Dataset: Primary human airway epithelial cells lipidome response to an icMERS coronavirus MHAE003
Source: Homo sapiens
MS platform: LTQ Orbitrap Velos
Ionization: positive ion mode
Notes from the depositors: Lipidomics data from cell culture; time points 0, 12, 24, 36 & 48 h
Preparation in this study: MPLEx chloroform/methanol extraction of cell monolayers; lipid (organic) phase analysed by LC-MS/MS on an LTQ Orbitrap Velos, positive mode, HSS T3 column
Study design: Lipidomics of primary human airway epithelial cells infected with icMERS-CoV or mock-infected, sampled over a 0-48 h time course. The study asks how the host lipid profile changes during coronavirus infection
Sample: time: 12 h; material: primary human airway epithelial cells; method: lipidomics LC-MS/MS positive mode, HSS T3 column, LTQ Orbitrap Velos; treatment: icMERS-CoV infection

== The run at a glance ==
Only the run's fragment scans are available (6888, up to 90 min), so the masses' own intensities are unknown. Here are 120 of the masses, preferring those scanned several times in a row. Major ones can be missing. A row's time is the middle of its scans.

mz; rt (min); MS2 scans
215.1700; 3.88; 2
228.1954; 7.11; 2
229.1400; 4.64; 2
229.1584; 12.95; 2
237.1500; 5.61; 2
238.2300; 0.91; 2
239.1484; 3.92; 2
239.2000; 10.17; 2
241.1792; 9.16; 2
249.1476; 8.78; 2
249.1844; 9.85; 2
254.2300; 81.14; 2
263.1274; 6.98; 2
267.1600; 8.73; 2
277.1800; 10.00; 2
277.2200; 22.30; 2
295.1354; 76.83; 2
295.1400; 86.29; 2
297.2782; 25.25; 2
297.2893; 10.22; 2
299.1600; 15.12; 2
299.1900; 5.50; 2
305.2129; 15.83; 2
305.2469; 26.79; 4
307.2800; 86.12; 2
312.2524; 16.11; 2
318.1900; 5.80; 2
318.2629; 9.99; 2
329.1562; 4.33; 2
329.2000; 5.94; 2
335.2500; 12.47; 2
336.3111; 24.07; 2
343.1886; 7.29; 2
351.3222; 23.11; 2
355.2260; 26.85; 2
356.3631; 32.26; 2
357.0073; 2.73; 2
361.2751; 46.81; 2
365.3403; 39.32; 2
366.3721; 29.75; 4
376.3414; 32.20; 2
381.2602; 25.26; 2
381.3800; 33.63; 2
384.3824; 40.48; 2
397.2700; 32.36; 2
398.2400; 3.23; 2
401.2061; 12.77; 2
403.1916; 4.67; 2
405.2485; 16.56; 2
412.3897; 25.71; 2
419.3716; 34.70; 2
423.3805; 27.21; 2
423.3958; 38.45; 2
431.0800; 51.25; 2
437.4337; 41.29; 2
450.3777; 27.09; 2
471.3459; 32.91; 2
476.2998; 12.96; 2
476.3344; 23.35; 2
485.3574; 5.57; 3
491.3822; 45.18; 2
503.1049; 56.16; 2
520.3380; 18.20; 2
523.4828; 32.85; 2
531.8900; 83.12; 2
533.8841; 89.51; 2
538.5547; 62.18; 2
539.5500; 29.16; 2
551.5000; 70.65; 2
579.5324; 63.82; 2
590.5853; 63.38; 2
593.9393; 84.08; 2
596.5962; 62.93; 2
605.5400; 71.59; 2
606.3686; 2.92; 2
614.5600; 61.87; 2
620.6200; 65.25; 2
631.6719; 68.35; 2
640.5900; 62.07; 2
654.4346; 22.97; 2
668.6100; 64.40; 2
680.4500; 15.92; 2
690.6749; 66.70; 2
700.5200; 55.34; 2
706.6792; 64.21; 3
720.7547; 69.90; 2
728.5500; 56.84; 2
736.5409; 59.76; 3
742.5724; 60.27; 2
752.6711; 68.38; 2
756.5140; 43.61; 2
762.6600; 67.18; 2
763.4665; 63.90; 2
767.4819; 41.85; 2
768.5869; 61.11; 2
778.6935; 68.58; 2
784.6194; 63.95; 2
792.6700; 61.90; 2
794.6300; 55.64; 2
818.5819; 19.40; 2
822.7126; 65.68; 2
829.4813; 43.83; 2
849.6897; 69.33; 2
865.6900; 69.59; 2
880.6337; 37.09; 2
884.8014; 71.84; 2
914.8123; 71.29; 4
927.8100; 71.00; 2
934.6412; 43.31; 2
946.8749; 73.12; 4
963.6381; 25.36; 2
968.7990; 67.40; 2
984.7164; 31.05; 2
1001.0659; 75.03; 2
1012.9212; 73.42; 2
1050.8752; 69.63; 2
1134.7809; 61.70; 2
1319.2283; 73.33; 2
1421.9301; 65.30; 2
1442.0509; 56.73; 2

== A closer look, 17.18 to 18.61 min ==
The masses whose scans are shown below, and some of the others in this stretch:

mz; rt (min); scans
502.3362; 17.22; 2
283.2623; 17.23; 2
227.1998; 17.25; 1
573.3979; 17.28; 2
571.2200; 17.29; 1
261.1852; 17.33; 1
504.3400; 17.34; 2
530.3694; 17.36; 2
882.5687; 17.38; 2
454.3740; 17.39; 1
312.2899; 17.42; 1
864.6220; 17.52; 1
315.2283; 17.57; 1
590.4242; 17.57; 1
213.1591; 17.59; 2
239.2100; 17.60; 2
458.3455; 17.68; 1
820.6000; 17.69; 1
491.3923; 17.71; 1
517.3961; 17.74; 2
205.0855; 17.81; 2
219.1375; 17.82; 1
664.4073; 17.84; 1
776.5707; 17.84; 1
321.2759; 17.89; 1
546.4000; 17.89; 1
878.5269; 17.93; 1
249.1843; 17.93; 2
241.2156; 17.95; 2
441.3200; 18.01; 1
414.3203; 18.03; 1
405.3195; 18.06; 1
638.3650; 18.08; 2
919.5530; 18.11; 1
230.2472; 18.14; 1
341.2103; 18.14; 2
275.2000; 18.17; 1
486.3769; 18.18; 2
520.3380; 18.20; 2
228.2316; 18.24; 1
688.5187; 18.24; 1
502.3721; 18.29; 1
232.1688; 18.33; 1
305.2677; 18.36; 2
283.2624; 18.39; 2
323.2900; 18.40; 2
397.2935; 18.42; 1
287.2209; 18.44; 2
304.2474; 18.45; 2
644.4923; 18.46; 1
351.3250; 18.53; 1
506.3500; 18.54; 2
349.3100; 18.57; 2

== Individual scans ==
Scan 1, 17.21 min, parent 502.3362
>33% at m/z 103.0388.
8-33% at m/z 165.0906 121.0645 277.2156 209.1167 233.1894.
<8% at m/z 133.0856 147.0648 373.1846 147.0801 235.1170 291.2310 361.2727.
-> [M+NH4]+ of C26H44O8; best candidate, uncertain: CC(C)(C)CC(C)(C)c1ccc(OCCOCCOCCOCCOCCOCC(=O)O)cc1. Estimated probability 0.68. Likely class: Benzene and substituted derivatives.
Chance of each structure for C26H44O8 [M+NH4]+:
- CC(C)(C)CC(C)(C)c1ccc(OCCOCCOCCOCCOCCOCC(=O)O)cc1: 0.68
- CCCCCC(C)(C)c1ccc(OCCOCCOCCOCCOCCOCC(=O)O)cc1: 0.05
- CCCCCCCCc1ccc(OCCOCCOCCOCCOCCOCC(=O)O)cc1: 0.04
- not listed: 0.23
Peak formulas, by exact mass:
- m/z 373.1846 C18H29O8+
- m/z 277.2156 C18H29O2+
- m/z 235.1170 C10H19O6+
- m/z 233.1894 C16H25O+
- m/z 209.1167 C12H17O3+
- m/z 165.0906 C10H13O2+
- m/z 147.0801 C10H11O+
- m/z 147.0648 C6H11O4+
- m/z 133.0856 C6H13O3+
- m/z 121.0645 C8H9O+
- m/z 103.0388 C4H7O3+

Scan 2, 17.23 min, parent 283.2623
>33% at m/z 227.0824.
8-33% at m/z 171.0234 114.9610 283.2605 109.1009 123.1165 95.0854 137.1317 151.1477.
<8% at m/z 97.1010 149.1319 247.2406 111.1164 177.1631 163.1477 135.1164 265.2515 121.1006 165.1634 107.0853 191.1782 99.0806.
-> Ion C18H35O2+, likely [M+H]+ of C18H34O2; structure open.

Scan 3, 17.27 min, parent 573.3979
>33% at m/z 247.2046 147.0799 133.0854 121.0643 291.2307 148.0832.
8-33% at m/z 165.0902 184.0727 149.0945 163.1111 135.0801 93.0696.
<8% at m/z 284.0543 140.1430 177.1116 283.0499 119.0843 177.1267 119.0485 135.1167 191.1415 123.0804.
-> [M+H]+ of C31H56O9; best candidate, uncertain: CCCCCCCCCc1ccc(OCCOCCOCCOCCOCCOCCOCCOCCO)cc1. Estimated probability 0.51.
Chance of each structure for C31H56O9 [M+H]+:
- CCCCCCCCCc1ccc(OCCOCCOCCOCCOCCOCCOCCOCCO)cc1: 0.51
- CCCCCCC(C)(C)c1ccc(OCCOCCOCCOCCOCCOCCOCCOCCO)cc1: 0.03
- CCC(C)CCC(CC)c1ccc(OCCOCCOCCOCCOCCOCCOCCOCCO)cc1: 0.03
- not listed: 0.43
Peak formulas, by exact mass:
- m/z 291.2307 C19H31O2+
- m/z 247.2046 C17H27O+
- m/z 191.1415 C13H19O+
- m/z 177.1267 C12H17O+
- m/z 165.0902 C10H13O2+
- m/z 163.1111 C11H15O+
- m/z 147.0799 C10H11O+
- m/z 135.1167 C10H15+
- m/z 135.0801 C9H11O+
- m/z 121.0643 C8H9O+
- m/z 119.0843 C9H11+
- m/z 119.0485 C8H7O+
- m/z 93.0696 C7H9+

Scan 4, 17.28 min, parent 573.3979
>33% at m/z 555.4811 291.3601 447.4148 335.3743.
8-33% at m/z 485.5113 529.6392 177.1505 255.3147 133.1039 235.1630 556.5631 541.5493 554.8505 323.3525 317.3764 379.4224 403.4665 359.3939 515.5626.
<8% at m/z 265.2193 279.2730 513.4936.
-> Best ion formula, uncertain: C31H57O9+. A better scan would help confirm this. Much of the strong signal is not assigned to this ion.

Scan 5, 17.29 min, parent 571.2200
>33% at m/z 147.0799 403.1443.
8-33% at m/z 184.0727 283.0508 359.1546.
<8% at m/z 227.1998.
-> Formula candidates: C36H31N2O5+ 0.18.

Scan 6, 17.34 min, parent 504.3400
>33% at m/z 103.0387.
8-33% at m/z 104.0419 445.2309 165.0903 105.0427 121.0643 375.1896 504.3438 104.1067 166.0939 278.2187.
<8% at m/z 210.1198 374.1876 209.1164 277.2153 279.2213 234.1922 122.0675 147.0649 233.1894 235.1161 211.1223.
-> By mass alone: 104.1067 C5H14NO+, 103.0387 C4H7O3+.

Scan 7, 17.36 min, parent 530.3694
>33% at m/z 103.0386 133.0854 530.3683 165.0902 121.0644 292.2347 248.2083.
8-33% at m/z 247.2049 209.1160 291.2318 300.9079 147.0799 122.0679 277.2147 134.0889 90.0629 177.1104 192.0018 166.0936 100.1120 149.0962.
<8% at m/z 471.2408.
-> Best ion formula, uncertain: C28H52NO8+. Estimated probability 0.59.
Peak formulas, by exact mass:
- m/z 530.3683 C28H52NO8+ (precursor)
- m/z 291.2318 C19H31O2+
- m/z 277.2147 C18H29O2+
- m/z 247.2049 C17H27O+
- m/z 209.1160 C12H17O3+
- m/z 165.0902 C10H13O2+
- m/z 149.0962 C10H13O+
- m/z 147.0799 C10H11O+
- m/z 121.0644 C8H9O+
- m/z 103.0386 C4H7O3+

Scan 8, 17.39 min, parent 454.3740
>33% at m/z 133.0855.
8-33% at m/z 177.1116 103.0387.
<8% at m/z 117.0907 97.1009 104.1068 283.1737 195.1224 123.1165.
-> Ion C23H52NO7+, likely [M+NH4]+ of C23H48O7; structure open. Estimated probability 0.93. Likely class: Organooxygen compounds.
Chance of each structure for C23H48O7 [M+NH4]+:
- CCCCCCCCCCCOCCOCCOCCOCCOCCOCCO: 0.45
- not listed: 0.55
Peak formulas, by exact mass:
- m/z 283.1737 C12H27O7+
- m/z 195.1224 C8H19O5+
- m/z 177.1116 C8H17O4+
- m/z 133.0855 C6H13O3+
- m/z 117.0907 C6H13O2+
- m/z 103.0387 C4H7O3+
- m/z 97.1009 C7H13+

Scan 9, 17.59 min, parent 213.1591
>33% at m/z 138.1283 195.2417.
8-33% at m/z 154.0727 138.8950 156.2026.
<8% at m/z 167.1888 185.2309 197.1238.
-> Ion C11H21N2O2+, likely [M+H]+ of C11H20N2O2; structure open.

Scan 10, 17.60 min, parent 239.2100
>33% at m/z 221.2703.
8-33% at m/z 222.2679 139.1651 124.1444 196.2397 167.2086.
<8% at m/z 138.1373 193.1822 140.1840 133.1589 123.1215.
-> The ion is C14H27N2O+. A better scan would help confirm this. Much of the strong signal is not assigned to this ion.

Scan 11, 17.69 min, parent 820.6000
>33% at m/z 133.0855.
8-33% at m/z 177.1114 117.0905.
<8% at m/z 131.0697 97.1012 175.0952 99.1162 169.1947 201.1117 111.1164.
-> Ion C40H86NO15+, likely [M+NH4]+ of C40H82O15; structure open. Estimated probability 0.96. Likely class: Organooxygen compounds.
Chance of each structure for C40H82O15 [M+NH4]+:
- CCCCCCCCCCCCOCCOCCOCCOCCOCCOCCOCCOCCOCCOCCOCCOCCOCCOCCO: 0.45
- not listed: 0.55
Peak formulas, by exact mass:
- m/z 177.1114 C8H17O4+
- m/z 133.0855 C6H13O3+
- m/z 131.0697 C6H11O3+
- m/z 117.0905 C6H13O2+

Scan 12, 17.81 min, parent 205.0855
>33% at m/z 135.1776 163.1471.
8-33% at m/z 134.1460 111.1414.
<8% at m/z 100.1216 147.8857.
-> Best ion formula, uncertain: C12H13O3+. A better scan would help confirm this. Much of the strong signal is not assigned to this ion.

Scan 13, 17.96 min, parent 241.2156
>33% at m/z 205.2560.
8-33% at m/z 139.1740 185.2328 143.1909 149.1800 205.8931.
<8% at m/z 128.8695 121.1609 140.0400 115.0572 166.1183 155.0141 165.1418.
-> Best ion formula, uncertain: C15H29O2+. Much of the strong signal is not assigned to this ion.

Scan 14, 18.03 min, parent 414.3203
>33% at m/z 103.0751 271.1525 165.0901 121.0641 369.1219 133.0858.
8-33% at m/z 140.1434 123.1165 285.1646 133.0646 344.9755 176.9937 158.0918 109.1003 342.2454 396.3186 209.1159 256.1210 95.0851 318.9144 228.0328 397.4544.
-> The ion is C23H44NO5+. Estimated probability 0.95.
Peak formulas, by exact mass:
- m/z 271.1525 C14H23O5+
- m/z 209.1159 C12H17O3+
- m/z 165.0901 C10H13O2+
- m/z 140.1434 C9H18N+
- m/z 133.0646 C9H9O+
- m/z 123.1165 C9H15+
- m/z 121.0641 C8H9O+
- m/z 109.1003 C8H13+
- m/z 103.0751 C5H11O2+
- m/z 95.0851 C7H11+

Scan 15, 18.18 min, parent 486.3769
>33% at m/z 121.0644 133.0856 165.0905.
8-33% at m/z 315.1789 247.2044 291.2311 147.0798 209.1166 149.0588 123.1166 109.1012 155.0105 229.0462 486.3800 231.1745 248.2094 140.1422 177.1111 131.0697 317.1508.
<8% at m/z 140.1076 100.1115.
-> Ion C27H52NO6+, likely [M+NH4]+ of C27H48O6; structure open. Estimated probability 0.89.
Peak formulas, by exact mass:
- m/z 486.3800 C27H52NO6+ (precursor)
- m/z 315.1789 C16H27O6+
- m/z 247.2044 C17H27O+
- m/z 231.1745 C16H23O+
- m/z 209.1166 C12H17O3+
- m/z 165.0905 C10H13O2+
- m/z 149.0588 C9H9O2+
- m/z 147.0798 C10H11O+
- m/z 131.0697 C6H11O3+
- m/z 123.1166 C9H15+
- m/z 121.0644 C8H9O+
- m/z 109.1012 C8H13+

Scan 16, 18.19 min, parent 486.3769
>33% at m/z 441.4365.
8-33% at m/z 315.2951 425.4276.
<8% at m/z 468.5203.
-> The ion is C27H52NO6+. A better scan would help confirm this. Much of the strong signal is not assigned to this ion.

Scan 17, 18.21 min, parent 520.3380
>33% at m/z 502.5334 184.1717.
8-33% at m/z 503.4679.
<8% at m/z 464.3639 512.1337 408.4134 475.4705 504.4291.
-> The ion is C26H51NO7P+. A better scan would help confirm this. Much of the strong signal is not assigned to this ion.

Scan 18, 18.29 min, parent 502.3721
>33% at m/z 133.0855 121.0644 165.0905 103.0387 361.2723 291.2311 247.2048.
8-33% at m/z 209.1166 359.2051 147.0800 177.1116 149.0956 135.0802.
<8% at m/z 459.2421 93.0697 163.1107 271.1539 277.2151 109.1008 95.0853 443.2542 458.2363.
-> Tentatively CCCCCCCCCc1ccc(OCCOCCOCCOCCOCCOCCO)cc1 or a related isomer (C27H48O7, [M+NH4]+). Estimated probability 0.51.
Chance of each structure for C27H48O7 [M+NH4]+:
- CCCCCCCCCc1ccc(OCCOCCOCCOCCOCCOCCO)cc1: 0.13
- CCCCCCC(C)(C)c1ccc(OCCOCCOCCOCCOCCOCCO)cc1: 0.09
- not listed: 0.78
Peak formulas, by exact mass:
- m/z 359.2051 C18H31O7+
- m/z 271.1539 C14H23O5+
- m/z 247.2048 C17H27O+
- m/z 209.1166 C12H17O3+
- m/z 165.0905 C10H13O2+
- m/z 163.1107 C11H15O+
- m/z 149.0956 C10H13O+
- m/z 147.0800 C10H11O+
- m/z 135.0802 C9H11O+
- m/z 121.0644 C8H9O+
- m/z 109.1008 C8H13+
- m/z 103.0387 C4H7O3+
- m/z 95.0853 C7H11+
- m/z 93.0697 C7H9+

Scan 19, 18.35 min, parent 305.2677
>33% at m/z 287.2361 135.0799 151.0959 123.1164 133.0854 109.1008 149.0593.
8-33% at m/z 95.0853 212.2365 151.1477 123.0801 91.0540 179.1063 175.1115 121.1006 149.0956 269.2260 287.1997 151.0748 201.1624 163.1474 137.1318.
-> By mass alone: 95.0853 C7H11+, 91.0540 C7H7+. Commonly read as 91.0540 (benzyl or tropylium), though other structures fit.

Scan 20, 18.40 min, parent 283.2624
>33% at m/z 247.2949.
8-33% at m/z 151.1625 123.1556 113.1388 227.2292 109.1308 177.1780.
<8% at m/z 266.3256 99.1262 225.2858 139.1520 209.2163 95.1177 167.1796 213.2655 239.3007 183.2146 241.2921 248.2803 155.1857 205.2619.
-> Best ion formula, uncertain: C18H35O2+. Much of the strong signal is not assigned to this ion.

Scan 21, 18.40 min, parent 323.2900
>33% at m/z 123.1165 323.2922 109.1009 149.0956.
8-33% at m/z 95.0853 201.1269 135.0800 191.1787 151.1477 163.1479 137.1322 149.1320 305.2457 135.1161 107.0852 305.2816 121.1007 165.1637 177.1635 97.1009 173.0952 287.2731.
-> By mass alone: 123.1165 C9H15+, 121.1007 C9H13+, 109.1009 C8H13+, 107.0852 C8H11+, 97.1009 C7H13+, 95.0853 C7H11+.

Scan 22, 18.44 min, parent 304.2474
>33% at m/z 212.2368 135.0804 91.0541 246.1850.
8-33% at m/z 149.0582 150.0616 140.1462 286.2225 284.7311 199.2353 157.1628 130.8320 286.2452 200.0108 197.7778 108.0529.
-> Formula candidates: C16H34NO4+ 0.08. By mass alone: 91.0541 C7H7+. Commonly read as 91.0541 (benzyl or tropylium), though other structures fit.

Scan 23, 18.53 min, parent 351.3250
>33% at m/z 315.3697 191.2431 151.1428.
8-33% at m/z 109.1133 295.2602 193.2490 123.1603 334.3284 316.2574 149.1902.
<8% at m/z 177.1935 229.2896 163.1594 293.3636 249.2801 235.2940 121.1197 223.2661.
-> Best ion formula, uncertain: C23H43O2+. A better scan would help confirm this. Much of the strong signal is not assigned to this ion.

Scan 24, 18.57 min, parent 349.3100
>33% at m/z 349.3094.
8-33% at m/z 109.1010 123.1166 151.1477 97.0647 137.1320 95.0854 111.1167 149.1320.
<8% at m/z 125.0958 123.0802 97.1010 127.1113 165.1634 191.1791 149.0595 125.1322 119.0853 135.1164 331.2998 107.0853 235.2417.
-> The ion is C23H41O2+. Estimated probability 0.97.
Peak formulas, by exact mass:
- m/z 349.3094 C23H41O2+ (precursor)
- m/z 331.2998 C23H39O+ (H2O lost)
- m/z 235.2417 C17H31+
- m/z 191.1791 C14H23+
- m/z 165.1634 C12H21+
- m/z 151.1477 C11H19+
- m/z 149.1320 C11H17+
- m/z 137.1320 C10H17+
- m/z 135.1164 C10H15+
- m/z 127.1113 C8H15O+
- m/z 125.1322 C9H17+
- m/z 125.0958 C8H13O+
- m/z 123.1166 C9H15+
- m/z 123.0802 C8H11O+
- m/z 119.0853 C9H11+
- m/z 111.1167 C8H15+
- m/z 109.1010 C8H13+
- m/z 107.0853 C8H11+
- m/z 97.1010 C7H13+
- m/z 97.0647 C6H9O+
- m/z 95.0854 C7H11+

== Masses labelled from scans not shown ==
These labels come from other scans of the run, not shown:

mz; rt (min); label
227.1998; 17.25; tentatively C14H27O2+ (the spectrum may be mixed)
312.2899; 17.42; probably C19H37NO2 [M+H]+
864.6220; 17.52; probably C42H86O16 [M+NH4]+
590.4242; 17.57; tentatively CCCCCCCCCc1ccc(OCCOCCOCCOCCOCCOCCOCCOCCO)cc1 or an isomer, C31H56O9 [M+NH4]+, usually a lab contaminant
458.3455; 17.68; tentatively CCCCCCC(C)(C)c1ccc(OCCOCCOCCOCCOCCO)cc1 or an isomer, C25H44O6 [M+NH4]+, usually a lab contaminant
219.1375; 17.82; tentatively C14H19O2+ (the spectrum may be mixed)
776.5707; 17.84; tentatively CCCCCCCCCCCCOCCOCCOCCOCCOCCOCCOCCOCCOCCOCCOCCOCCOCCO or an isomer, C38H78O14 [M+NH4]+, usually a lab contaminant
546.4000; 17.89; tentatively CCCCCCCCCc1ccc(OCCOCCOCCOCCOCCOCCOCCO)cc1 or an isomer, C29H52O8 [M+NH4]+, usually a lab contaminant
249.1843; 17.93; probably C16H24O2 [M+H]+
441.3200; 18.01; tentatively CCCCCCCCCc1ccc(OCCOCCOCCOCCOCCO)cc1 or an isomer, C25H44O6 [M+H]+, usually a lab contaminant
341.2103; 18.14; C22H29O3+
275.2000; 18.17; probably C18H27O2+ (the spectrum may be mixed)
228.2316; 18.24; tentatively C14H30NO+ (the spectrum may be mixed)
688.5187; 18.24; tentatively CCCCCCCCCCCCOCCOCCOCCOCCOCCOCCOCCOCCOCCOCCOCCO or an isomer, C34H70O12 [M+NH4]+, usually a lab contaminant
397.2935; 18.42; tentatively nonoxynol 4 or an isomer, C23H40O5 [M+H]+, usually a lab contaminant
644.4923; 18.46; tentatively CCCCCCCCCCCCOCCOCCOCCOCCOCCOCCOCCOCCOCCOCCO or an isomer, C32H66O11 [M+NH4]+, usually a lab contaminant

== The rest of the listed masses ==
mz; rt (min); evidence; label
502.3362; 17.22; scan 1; tentatively CC(C)(C)CC(C)(C)c1ccc(OCCOCCOCCOCCOCCOCC(=O)O)cc1, C26H44O8 [M+NH4]+, usually a lab contaminant
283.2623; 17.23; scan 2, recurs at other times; probably C18H34O2 [M+H]+ (perhaps background, or a peak's tail)
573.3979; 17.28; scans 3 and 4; tentatively CCCCCCCCCc1ccc(OCCOCCOCCOCCOCCOCCOCCOCCO)cc1, C31H56O9 [M+H]+, usually a lab contaminant
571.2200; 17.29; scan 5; unlabelled
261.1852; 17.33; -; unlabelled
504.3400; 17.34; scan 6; unlabelled
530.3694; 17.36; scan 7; tentatively C28H52NO8+
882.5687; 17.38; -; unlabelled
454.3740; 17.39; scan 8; probably C23H48O7 [M+NH4]+
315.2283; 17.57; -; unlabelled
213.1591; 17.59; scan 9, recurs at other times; probably C11H20N2O2 [M+H]+ (perhaps background, or a peak's tail)
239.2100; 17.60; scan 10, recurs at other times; probably C14H27N2O+ (the spectrum may be mixed) (perhaps background, or a peak's tail)
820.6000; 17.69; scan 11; probably C40H82O15 [M+NH4]+
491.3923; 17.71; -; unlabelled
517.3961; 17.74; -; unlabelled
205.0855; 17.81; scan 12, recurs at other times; tentatively C12H13O3+ (the spectrum may be mixed) (perhaps background, or a peak's tail)
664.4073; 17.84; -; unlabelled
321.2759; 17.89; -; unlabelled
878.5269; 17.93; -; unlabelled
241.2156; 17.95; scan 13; tentatively C15H29O2+ (the spectrum may be mixed)
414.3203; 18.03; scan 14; C23H44NO5+
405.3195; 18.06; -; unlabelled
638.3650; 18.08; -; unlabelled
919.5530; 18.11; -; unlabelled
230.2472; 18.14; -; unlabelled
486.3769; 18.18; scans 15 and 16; probably C27H48O6 [M+NH4]+
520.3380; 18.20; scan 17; probably C26H51NO7P+ (the spectrum may be mixed)
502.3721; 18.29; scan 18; tentatively CCCCCCCCCc1ccc(OCCOCCOCCOCCOCCOCCO)cc1 or an isomer, C27H48O7 [M+NH4]+, usually a lab contaminant
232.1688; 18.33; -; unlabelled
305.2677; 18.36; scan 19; unlabelled
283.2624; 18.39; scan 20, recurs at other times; tentatively C18H35O2+ (the spectrum may be mixed) (perhaps background, or a peak's tail)
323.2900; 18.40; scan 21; unlabelled
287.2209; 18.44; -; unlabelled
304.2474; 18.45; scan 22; unlabelled
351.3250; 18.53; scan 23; tentatively C23H43O2+ (the spectrum may be mixed)
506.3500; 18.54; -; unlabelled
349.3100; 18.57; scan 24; C23H41O2+